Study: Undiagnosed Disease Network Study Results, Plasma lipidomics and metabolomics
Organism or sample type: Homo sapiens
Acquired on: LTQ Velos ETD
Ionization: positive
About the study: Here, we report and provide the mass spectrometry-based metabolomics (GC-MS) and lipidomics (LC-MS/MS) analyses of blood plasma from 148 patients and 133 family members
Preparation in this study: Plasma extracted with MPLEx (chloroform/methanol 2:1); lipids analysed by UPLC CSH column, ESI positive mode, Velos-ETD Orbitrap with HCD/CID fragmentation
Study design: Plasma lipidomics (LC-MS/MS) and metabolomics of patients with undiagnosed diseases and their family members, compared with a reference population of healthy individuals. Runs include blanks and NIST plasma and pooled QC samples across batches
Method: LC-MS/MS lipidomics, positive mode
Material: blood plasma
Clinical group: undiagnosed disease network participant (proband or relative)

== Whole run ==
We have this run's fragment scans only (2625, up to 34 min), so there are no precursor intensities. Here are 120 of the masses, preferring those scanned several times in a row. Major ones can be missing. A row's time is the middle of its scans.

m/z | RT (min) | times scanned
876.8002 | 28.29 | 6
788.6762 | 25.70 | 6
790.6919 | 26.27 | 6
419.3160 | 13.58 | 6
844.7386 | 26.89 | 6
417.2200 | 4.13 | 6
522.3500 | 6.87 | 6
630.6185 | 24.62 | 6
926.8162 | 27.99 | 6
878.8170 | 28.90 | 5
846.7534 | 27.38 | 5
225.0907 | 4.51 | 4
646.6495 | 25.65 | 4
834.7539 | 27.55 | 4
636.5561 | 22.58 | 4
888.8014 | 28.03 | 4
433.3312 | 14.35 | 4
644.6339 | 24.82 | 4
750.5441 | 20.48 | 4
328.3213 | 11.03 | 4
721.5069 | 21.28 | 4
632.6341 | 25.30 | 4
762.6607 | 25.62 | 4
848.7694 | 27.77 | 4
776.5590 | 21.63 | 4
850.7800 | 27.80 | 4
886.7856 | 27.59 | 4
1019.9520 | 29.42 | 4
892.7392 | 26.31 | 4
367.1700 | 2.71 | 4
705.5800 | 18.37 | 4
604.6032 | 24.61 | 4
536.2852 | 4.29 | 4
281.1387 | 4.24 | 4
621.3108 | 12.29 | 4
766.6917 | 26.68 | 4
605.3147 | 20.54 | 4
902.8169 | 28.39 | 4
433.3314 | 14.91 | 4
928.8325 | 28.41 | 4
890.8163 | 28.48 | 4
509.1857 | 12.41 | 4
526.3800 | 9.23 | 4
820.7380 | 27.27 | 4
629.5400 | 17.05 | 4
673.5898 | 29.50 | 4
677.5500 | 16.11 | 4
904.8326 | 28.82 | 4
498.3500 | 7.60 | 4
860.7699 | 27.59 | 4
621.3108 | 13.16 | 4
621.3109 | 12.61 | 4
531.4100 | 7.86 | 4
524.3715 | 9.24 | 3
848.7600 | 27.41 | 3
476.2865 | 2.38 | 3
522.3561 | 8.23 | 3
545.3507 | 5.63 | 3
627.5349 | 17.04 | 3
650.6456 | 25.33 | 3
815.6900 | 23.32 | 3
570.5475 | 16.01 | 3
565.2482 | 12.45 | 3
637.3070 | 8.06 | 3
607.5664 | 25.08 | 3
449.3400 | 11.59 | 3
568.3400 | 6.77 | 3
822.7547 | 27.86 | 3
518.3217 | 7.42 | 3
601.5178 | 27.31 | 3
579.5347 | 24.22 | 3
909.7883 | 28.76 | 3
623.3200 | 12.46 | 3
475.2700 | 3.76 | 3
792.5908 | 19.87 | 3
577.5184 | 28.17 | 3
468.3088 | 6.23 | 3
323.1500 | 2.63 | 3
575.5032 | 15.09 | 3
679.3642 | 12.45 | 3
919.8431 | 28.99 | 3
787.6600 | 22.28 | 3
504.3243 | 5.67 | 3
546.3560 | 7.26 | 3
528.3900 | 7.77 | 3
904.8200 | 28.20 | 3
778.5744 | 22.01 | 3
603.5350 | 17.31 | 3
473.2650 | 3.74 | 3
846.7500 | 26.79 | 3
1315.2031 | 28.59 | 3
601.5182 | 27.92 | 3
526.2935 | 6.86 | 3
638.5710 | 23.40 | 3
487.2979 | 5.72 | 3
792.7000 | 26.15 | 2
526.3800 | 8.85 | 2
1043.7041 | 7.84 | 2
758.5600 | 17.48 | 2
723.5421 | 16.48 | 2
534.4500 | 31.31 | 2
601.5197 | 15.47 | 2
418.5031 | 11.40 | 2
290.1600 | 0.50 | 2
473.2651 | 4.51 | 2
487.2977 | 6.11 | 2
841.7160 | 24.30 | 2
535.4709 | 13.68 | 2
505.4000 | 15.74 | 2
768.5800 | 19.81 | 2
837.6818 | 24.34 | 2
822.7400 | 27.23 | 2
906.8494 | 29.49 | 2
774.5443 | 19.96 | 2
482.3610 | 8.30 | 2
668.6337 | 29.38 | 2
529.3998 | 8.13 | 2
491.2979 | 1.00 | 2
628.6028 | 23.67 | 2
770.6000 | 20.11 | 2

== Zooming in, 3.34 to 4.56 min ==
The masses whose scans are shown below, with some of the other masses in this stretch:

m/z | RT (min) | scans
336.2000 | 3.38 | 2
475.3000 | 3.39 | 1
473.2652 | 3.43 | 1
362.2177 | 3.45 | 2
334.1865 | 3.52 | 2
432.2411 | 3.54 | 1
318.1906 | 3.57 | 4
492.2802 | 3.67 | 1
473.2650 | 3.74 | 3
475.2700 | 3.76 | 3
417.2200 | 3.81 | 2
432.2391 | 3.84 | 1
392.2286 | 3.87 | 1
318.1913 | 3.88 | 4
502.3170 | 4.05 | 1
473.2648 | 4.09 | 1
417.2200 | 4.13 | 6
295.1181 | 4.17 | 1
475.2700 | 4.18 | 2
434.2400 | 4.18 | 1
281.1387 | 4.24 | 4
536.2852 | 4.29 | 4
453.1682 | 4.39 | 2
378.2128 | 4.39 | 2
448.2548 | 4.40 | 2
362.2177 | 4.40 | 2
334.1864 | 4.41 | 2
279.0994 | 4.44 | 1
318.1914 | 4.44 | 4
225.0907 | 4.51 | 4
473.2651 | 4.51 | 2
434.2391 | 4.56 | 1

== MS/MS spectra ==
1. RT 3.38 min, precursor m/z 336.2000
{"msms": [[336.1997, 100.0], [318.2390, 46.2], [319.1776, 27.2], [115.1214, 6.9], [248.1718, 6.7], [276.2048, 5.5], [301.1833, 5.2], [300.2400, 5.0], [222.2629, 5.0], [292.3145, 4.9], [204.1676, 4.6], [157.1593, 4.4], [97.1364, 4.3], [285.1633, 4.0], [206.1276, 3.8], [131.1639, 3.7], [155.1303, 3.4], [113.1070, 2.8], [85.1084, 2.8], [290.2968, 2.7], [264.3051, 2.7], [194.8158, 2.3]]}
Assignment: Low-mass fragments fit 157.1593 C10H21O+, 113.1070 C6H13N2+. No confident formula. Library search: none.

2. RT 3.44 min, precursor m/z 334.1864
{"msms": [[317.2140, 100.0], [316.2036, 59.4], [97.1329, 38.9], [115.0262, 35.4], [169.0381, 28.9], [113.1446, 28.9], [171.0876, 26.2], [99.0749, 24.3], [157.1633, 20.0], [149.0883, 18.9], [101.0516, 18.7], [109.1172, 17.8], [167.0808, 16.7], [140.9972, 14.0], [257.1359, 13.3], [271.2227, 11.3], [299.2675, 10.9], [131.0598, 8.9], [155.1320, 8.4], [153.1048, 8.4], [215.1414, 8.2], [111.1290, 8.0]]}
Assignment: The ion is C15H28NO7+. This scan alone may not settle the call. Much of the strong signal is not assigned to this ion.

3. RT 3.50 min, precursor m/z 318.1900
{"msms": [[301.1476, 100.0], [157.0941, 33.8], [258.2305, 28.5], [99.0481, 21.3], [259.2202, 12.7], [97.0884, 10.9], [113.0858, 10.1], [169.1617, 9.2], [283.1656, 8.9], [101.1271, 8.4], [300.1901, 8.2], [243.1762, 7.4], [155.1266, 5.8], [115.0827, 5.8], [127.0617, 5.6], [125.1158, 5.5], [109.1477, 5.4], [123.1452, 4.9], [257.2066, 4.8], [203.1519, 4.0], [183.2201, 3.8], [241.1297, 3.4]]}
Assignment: The ion is C15H28NO6+. This scan alone may not settle the call.

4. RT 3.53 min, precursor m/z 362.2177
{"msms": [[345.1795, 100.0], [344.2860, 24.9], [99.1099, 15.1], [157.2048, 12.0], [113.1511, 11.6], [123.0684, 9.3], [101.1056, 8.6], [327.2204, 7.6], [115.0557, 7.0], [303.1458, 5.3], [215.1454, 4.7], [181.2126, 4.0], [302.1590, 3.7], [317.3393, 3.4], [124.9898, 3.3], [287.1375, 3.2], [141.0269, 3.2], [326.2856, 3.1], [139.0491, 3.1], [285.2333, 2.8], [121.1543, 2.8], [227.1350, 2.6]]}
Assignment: The ion is C17H32NO7+. This scan alone may not settle the call.

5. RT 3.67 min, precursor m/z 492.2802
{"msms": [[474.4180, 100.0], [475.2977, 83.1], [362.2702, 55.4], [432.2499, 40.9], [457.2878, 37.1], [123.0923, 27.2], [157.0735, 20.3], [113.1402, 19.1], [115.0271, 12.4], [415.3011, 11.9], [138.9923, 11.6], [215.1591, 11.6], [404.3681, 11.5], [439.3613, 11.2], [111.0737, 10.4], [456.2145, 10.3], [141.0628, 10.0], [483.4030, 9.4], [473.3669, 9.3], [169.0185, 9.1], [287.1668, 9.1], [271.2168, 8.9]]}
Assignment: The ion is C23H42NO10+. This scan alone may not settle the call.

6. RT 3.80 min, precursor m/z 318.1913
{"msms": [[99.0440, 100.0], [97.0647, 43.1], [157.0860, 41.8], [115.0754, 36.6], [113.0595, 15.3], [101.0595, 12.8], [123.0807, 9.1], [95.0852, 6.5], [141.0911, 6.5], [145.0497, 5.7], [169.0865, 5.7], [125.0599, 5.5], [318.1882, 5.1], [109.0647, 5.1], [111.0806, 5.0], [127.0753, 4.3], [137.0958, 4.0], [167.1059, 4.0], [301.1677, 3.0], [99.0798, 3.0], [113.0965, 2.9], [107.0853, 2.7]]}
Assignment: The ion is C15H28NO6+. Estimated probability 0.98.
Assigned peaks: 95.0852 C7H11+; 97.0647 C6H9O+; 99.0440 C5H7O2+; 101.0595 C5H9O2+; 109.0647 C7H9O+; 111.0806 C7H11O+; 113.0595 C6H9O2+; 115.0754 C6H11O2+; 123.0807 C8H11O+ (loss of C7H17NO5); 125.0599 C7H9O2+ (loss of C8H19NO4); 127.0753 C7H11O2+ (loss of C8H17NO4); 137.0958 C9H13O+ (loss of C6H15NO5); 141.0911 C8H13O2+ (loss of C7H15NO4); 145.0497 C6H9O4+ (loss of C9H19NO2); 157.0860 C8H13O3+ (loss of C7H15NO3); 167.1059 C10H15O2+ (loss of C5H13NO4); 169.0865 C9H13O3+ (loss of C6H15NO3); 318.1882 C15H28NO6+ precursor

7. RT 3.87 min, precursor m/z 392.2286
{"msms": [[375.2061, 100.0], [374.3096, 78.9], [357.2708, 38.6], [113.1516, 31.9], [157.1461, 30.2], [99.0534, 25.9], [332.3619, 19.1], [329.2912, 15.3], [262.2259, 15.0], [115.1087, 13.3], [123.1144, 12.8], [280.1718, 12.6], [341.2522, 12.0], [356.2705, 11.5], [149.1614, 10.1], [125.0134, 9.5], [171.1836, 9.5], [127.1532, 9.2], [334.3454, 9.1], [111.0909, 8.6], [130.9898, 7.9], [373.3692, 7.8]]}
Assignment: Tentative composition C18H34NO8+. This scan alone may not settle the call.

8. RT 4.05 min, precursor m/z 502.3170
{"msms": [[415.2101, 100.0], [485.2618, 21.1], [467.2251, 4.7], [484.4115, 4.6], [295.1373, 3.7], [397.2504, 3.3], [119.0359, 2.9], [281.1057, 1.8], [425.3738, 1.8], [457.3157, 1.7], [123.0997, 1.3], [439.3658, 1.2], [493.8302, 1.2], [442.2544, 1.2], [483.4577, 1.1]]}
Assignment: Candidate ion formulas, none certain: C29H44NO6+, score 0.09. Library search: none.

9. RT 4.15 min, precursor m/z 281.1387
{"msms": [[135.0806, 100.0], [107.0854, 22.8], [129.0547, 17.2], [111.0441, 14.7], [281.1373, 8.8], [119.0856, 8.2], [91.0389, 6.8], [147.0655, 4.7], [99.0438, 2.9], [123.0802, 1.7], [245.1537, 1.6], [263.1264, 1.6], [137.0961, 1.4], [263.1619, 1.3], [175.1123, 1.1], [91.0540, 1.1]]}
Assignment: The ion is C15H21O5+. Estimated probability 0.99.
Ranked candidates for C15H22O6 [M+H-H2O]+: Cc1ccc(C2OC(CO)C(O)C(C(O)CO)O2)cc1C (0.10); Cc1ccc(C2OCC(O)C(C(O)C(O)CO)O2)cc1C (0.05); none of these (0.85)
Assigned peaks: 91.0389 C3H7O3+ (loss of C12H14O2); 107.0854 C8H11+ (loss of C7H10O5); 111.0441 C6H7O2+ (loss of C9H14O3); 119.0856 C9H11+ (loss of C6H10O5); 129.0547 C6H9O3+ (loss of C9H12O2); 135.0806 C9H11O+ (loss of C6H10O4); 147.0655 C6H11O4+ (loss of C9H10O); 281.1373 C15H21O5+ precursor

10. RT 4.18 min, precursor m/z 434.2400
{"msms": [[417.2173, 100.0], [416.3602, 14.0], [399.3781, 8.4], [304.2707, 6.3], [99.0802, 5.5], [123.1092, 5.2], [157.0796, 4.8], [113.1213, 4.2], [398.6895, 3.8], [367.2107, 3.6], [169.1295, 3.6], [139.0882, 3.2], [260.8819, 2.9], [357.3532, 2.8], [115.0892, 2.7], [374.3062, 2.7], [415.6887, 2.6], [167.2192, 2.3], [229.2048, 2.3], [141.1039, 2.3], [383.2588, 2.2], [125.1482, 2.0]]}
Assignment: Tentative composition C20H36NO9+. This scan alone may not settle the call.

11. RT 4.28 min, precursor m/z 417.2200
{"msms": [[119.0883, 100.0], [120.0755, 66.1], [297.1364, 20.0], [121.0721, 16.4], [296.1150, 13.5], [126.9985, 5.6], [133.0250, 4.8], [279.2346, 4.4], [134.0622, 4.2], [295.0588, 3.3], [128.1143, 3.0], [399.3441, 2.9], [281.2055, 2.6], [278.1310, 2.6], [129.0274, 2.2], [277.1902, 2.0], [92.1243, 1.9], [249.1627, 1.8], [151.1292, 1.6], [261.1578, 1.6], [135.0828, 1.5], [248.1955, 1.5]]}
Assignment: Tentative composition C23H33N2O3S+. Estimated probability 0.54.
Assigned peaks: 119.0883 C6H15S+; 297.1364 C18H19NO3+•

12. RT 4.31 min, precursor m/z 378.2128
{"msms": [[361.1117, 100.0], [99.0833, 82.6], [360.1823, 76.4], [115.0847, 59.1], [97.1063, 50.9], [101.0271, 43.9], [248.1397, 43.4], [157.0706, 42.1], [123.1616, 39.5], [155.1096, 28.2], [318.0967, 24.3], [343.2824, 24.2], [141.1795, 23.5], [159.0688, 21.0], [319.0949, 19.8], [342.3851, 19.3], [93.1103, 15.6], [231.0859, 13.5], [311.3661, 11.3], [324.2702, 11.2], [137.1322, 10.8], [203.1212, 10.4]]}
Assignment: Low-mass fragments fit 137.1322 C10H17+. No confident formula. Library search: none.

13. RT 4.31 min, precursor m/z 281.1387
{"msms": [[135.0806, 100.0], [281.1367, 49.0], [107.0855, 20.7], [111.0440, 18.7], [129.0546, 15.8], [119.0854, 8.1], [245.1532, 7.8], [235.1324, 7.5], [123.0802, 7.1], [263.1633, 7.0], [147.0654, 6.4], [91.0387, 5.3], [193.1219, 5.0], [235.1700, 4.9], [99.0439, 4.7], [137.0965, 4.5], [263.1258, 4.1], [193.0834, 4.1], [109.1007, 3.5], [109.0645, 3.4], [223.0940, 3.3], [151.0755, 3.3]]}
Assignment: The ion is C15H21O5+. Estimated probability 0.97.
Assigned peaks: 91.0387 C3H7O3+ (loss of C12H14O2); 99.0439 C5H7O2+ (loss of C10H14O3); 107.0855 C8H11+ (loss of C7H10O5); 111.0440 C6H7O2+ (loss of C9H14O3); 119.0854 C9H11+ (loss of C6H10O5); 123.0802 C8H11O+ (loss of C7H10O4); 129.0546 C6H9O3+ (loss of C9H12O2); 135.0806 C9H11O+ (loss of C6H10O4); 137.0965 C9H13O+ (loss of C6H8O4); 147.0654 C6H11O4+ (loss of C9H10O); 193.1219 C12H17O2+ (loss of C3H4O3); 235.1324 C14H19O3+ (loss of CH2O2); 281.1367 C15H21O5+ precursor

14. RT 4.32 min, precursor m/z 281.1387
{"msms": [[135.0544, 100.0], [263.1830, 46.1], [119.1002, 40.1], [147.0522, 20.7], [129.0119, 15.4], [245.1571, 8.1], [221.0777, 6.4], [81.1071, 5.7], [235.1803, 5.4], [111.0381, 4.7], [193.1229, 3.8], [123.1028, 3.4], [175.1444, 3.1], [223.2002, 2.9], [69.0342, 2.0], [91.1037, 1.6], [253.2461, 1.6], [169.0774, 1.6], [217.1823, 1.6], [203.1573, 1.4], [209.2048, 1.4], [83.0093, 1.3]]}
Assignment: The ion is C15H21O5+. This scan alone may not settle the call. Much of the strong signal is not assigned to this ion.

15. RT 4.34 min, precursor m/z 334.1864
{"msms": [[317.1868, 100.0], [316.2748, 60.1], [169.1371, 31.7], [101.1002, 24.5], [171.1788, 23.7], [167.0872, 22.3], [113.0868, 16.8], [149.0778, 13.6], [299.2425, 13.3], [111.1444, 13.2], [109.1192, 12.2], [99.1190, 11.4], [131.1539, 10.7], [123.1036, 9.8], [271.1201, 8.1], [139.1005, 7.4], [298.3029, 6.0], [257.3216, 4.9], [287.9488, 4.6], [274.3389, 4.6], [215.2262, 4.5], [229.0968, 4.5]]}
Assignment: The ion is C15H28NO7+. This scan alone may not settle the call. Much of the strong signal is not assigned to this ion.

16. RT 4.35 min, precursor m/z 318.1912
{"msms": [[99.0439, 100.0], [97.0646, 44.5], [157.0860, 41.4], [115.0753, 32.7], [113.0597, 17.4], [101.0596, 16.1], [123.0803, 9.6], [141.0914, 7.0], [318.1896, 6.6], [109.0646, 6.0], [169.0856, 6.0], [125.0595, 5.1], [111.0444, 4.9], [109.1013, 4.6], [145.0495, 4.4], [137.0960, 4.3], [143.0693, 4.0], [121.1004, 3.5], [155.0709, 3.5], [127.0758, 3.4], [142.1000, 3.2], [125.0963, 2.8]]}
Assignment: Likely formula C15H24O6 ([M+NH4]+, ion C15H28NO6+). Estimated probability 0.93.
Assigned peaks: 97.0646 C6H9O+; 99.0439 C5H7O2+; 101.0596 C5H9O2+; 109.0646 C7H9O+; 109.1013 C8H13+; 111.0444 C6H7O2+; 113.0597 C6H9O2+; 115.0753 C6H11O2+; 123.0803 C8H11O+ (loss of C7H17NO5); 125.0595 C7H9O2+ (loss of C8H19NO4); 137.0960 C9H13O+ (loss of C6H15NO5); 141.0914 C8H13O2+ (loss of C7H15NO4); 145.0495 C6H9O4+ (loss of C9H19NO2); 157.0860 C8H13O3+ (loss of C7H15NO3); 169.0856 C9H13O3+ (loss of C6H15NO3); 318.1896 C15H28NO6+ precursor

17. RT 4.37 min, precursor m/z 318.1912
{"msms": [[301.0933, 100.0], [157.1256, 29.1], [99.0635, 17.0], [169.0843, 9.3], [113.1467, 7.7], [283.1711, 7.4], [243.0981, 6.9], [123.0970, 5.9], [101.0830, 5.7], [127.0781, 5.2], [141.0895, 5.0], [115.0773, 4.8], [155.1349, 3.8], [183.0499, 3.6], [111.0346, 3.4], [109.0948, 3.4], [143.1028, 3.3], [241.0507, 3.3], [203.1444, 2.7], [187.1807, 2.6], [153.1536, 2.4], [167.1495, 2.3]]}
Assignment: The ion is C15H28NO6+. This scan alone may not settle the call. Much of the strong signal is not assigned to this ion.

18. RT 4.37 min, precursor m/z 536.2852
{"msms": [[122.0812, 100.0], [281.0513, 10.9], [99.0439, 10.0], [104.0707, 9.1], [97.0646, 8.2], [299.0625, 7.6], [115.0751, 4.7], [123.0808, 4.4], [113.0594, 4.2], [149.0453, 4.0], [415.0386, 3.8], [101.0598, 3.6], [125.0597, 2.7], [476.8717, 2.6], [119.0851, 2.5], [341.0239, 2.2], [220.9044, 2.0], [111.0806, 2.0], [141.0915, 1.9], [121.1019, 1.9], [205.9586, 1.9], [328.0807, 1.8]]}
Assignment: Candidate ion formulas, none certain: C28H42NO9+, score 0.52. Under C28H42NO9+: fragments: 149.0453 C5H9O5+, 123.0808 C8H11O+, 115.0751 C6H11O2+, 113.0594 C6H9O2+, 99.0439 C5H7O2+, 97.0646 C6H9O+. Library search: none.

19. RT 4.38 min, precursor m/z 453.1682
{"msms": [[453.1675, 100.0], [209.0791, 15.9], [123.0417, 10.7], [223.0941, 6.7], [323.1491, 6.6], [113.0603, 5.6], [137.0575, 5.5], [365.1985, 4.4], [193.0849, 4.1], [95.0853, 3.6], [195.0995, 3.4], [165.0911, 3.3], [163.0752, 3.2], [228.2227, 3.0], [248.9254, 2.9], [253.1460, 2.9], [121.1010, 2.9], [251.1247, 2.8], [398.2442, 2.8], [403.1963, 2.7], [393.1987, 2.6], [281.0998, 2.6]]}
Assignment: Low-mass fragments fit 121.1010 C9H13+, 113.0603 C6H9O2+, 95.0853 C7H11+. No confident formula. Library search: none.

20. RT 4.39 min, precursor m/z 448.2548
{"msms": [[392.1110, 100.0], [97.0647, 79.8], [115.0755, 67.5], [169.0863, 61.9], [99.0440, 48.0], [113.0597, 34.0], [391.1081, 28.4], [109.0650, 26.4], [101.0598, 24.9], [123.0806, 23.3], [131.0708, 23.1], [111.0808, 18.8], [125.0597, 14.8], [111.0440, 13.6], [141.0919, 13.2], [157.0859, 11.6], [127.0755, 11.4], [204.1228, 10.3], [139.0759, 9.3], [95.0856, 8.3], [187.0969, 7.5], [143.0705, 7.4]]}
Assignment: Low-mass fragments fit 169.0863 C9H13O3+, 157.0859 C8H13O3+, 143.0705 C7H11O3+, 139.0759 C8H11O2+, 131.0708 C6H11O3+, 127.0755 C7H11O2+, 125.0597 C7H9O2+, 123.0806 C8H11O+, 115.0755 C6H11O2+, 113.0597 C6H9O2+, 111.0808 C7H11O+, 111.0440 C6H7O2+, 109.0650 C7H9O+, 101.0598 C5H9O2+, 99.0440 C5H7O2+, 97.0647 C6H9O+, 95.0856 C7H11+. No confident formula. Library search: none.

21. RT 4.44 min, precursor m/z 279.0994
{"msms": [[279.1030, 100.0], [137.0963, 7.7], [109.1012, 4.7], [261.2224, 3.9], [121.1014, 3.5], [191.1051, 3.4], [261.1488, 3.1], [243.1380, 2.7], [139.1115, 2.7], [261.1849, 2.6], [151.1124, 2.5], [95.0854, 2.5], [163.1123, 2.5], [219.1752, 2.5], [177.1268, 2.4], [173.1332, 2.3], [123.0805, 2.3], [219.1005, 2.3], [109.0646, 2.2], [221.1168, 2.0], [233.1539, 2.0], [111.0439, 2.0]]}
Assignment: Low-mass fragments fit 151.1124 C10H15O+, 137.0963 C9H13O+, 123.0805 C8H11O+, 121.1014 C9H13+, 111.0439 C6H7O2+, 109.1012 C8H13+, 109.0646 C7H9O+, 95.0854 C7H11+. No confident formula. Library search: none.

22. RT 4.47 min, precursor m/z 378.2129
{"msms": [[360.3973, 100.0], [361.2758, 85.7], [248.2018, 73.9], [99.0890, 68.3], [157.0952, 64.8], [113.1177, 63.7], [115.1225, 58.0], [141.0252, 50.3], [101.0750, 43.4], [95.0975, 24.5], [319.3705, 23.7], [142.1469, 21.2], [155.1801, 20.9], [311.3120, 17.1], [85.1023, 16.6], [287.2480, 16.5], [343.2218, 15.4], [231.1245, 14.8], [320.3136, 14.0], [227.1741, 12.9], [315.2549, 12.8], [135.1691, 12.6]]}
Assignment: Low-mass fragments fit 155.1801 C11H23+, 115.1225 C6H15N2+. No confident formula. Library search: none.

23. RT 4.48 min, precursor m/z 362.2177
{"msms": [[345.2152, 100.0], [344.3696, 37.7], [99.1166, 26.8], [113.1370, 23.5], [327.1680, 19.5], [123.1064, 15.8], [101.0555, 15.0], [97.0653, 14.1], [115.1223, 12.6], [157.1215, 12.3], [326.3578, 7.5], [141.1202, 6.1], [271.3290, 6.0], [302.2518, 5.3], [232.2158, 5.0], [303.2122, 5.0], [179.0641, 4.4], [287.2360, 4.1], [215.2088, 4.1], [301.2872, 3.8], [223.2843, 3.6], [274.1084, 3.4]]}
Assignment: The ion is C17H32NO7+. This scan alone may not settle the call. Estimated probability 0.95.
Assigned peaks: 97.0653 C6H9O+; 99.1166 C7H15+; 157.1215 C9H17O2+

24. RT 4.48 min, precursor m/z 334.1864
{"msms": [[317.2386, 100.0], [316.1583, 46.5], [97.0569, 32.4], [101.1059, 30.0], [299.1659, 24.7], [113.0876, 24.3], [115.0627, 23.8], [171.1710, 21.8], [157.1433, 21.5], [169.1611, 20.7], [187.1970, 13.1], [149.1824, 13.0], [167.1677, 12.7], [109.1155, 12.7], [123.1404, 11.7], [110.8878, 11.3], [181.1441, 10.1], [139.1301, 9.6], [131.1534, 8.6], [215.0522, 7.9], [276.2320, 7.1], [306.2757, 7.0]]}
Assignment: The ion is C15H28NO7+. This scan alone may not settle the call. Much of the strong signal is not assigned to this ion.

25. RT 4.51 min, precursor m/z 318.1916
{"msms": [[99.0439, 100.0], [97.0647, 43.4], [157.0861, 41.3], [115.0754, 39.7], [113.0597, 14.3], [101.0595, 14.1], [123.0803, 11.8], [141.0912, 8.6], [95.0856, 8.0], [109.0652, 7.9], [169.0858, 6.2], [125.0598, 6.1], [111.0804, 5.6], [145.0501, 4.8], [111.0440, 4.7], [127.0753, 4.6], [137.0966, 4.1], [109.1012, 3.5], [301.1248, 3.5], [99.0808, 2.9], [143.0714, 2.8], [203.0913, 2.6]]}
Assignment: Likely formula C15H24O6 ([M+NH4]+, ion C15H28NO6+). Estimated probability 0.88.
Ranked candidates for C15H24O6 [M+NH4]+: CC=COC1C(C2COC(C)(C)O2)OC2OC(C)(C)OC21 (0.11); none of these (0.89)
Assigned peaks: 95.0856 C7H11+; 97.0647 C6H9O+; 99.0439 C5H7O2+; 101.0595 C5H9O2+; 109.0652 C7H9O+; 111.0440 C6H7O2+; 111.0804 C7H11O+; 113.0597 C6H9O2+; 115.0754 C6H11O2+; 123.0803 C8H11O+ (loss of C7H17NO5); 125.0598 C7H9O2+ (loss of C8H19NO4); 127.0753 C7H11O2+ (loss of C8H17NO4); 137.0966 C9H13O+ (loss of C6H15NO5); 141.0912 C8H13O2+ (loss of C7H15NO4); 145.0501 C6H9O4+ (loss of C9H19NO2); 157.0861 C8H13O3+ (loss of C7H15NO3); 169.0858 C9H13O3+ (loss of C6H15NO3)

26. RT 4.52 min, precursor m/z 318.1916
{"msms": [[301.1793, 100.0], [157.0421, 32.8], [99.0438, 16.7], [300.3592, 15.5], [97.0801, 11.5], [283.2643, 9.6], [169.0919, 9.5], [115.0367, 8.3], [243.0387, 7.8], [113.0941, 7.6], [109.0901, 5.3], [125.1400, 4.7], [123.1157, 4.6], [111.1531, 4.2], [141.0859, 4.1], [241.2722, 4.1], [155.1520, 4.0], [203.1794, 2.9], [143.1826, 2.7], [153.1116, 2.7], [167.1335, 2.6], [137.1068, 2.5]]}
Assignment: The ion is C15H28NO6+. This scan alone may not settle the call. Much of the strong signal is not assigned to this ion.

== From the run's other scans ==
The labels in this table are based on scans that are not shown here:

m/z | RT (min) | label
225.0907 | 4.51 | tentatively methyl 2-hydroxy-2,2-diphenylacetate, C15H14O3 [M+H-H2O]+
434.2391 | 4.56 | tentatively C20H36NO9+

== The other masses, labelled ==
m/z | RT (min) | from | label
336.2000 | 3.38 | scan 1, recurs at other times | not assigned (perhaps background, or a peak's tail)
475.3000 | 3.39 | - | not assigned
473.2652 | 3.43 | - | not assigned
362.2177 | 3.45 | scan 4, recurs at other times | probably C17H32NO7+ (perhaps background, or a peak's tail)
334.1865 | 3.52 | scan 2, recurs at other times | probably C15H28NO7+ (the spectrum may be mixed) (perhaps background, or a peak's tail)
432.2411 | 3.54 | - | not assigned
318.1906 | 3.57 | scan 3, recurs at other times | probably C15H28NO6+ (perhaps background, or a peak's tail)
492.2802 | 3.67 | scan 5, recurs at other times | probably C23H42NO10+ (perhaps background, or a peak's tail)
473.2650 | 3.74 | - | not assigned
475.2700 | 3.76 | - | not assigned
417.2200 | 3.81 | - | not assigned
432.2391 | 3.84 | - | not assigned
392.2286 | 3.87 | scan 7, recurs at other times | tentatively C18H34NO8+ (perhaps background, or a peak's tail)
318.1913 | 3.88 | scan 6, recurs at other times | C15H28NO6+ (perhaps background, or a peak's tail)
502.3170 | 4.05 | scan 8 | not assigned
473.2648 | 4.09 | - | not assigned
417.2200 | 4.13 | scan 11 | tentatively C23H33N2O3S+
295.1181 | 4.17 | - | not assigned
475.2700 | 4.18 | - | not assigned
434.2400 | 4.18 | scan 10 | tentatively C20H36NO9+
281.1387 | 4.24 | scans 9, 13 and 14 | C15H21O5+
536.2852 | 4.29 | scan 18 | not assigned
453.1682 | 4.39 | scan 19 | not assigned
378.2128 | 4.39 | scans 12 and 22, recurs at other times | not assigned (perhaps background, or a peak's tail)
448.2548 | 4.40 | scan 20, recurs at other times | not assigned (perhaps background, or a peak's tail)
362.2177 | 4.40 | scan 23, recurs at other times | probably C17H32NO7+ (perhaps background, or a peak's tail)
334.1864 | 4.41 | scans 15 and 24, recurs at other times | probably C15H28NO7+ (the spectrum may be mixed) (perhaps background, or a peak's tail)
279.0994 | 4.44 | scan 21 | not assigned
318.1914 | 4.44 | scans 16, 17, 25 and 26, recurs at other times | probably C15H24O6 [M+NH4]+ (perhaps background, or a peak's tail)
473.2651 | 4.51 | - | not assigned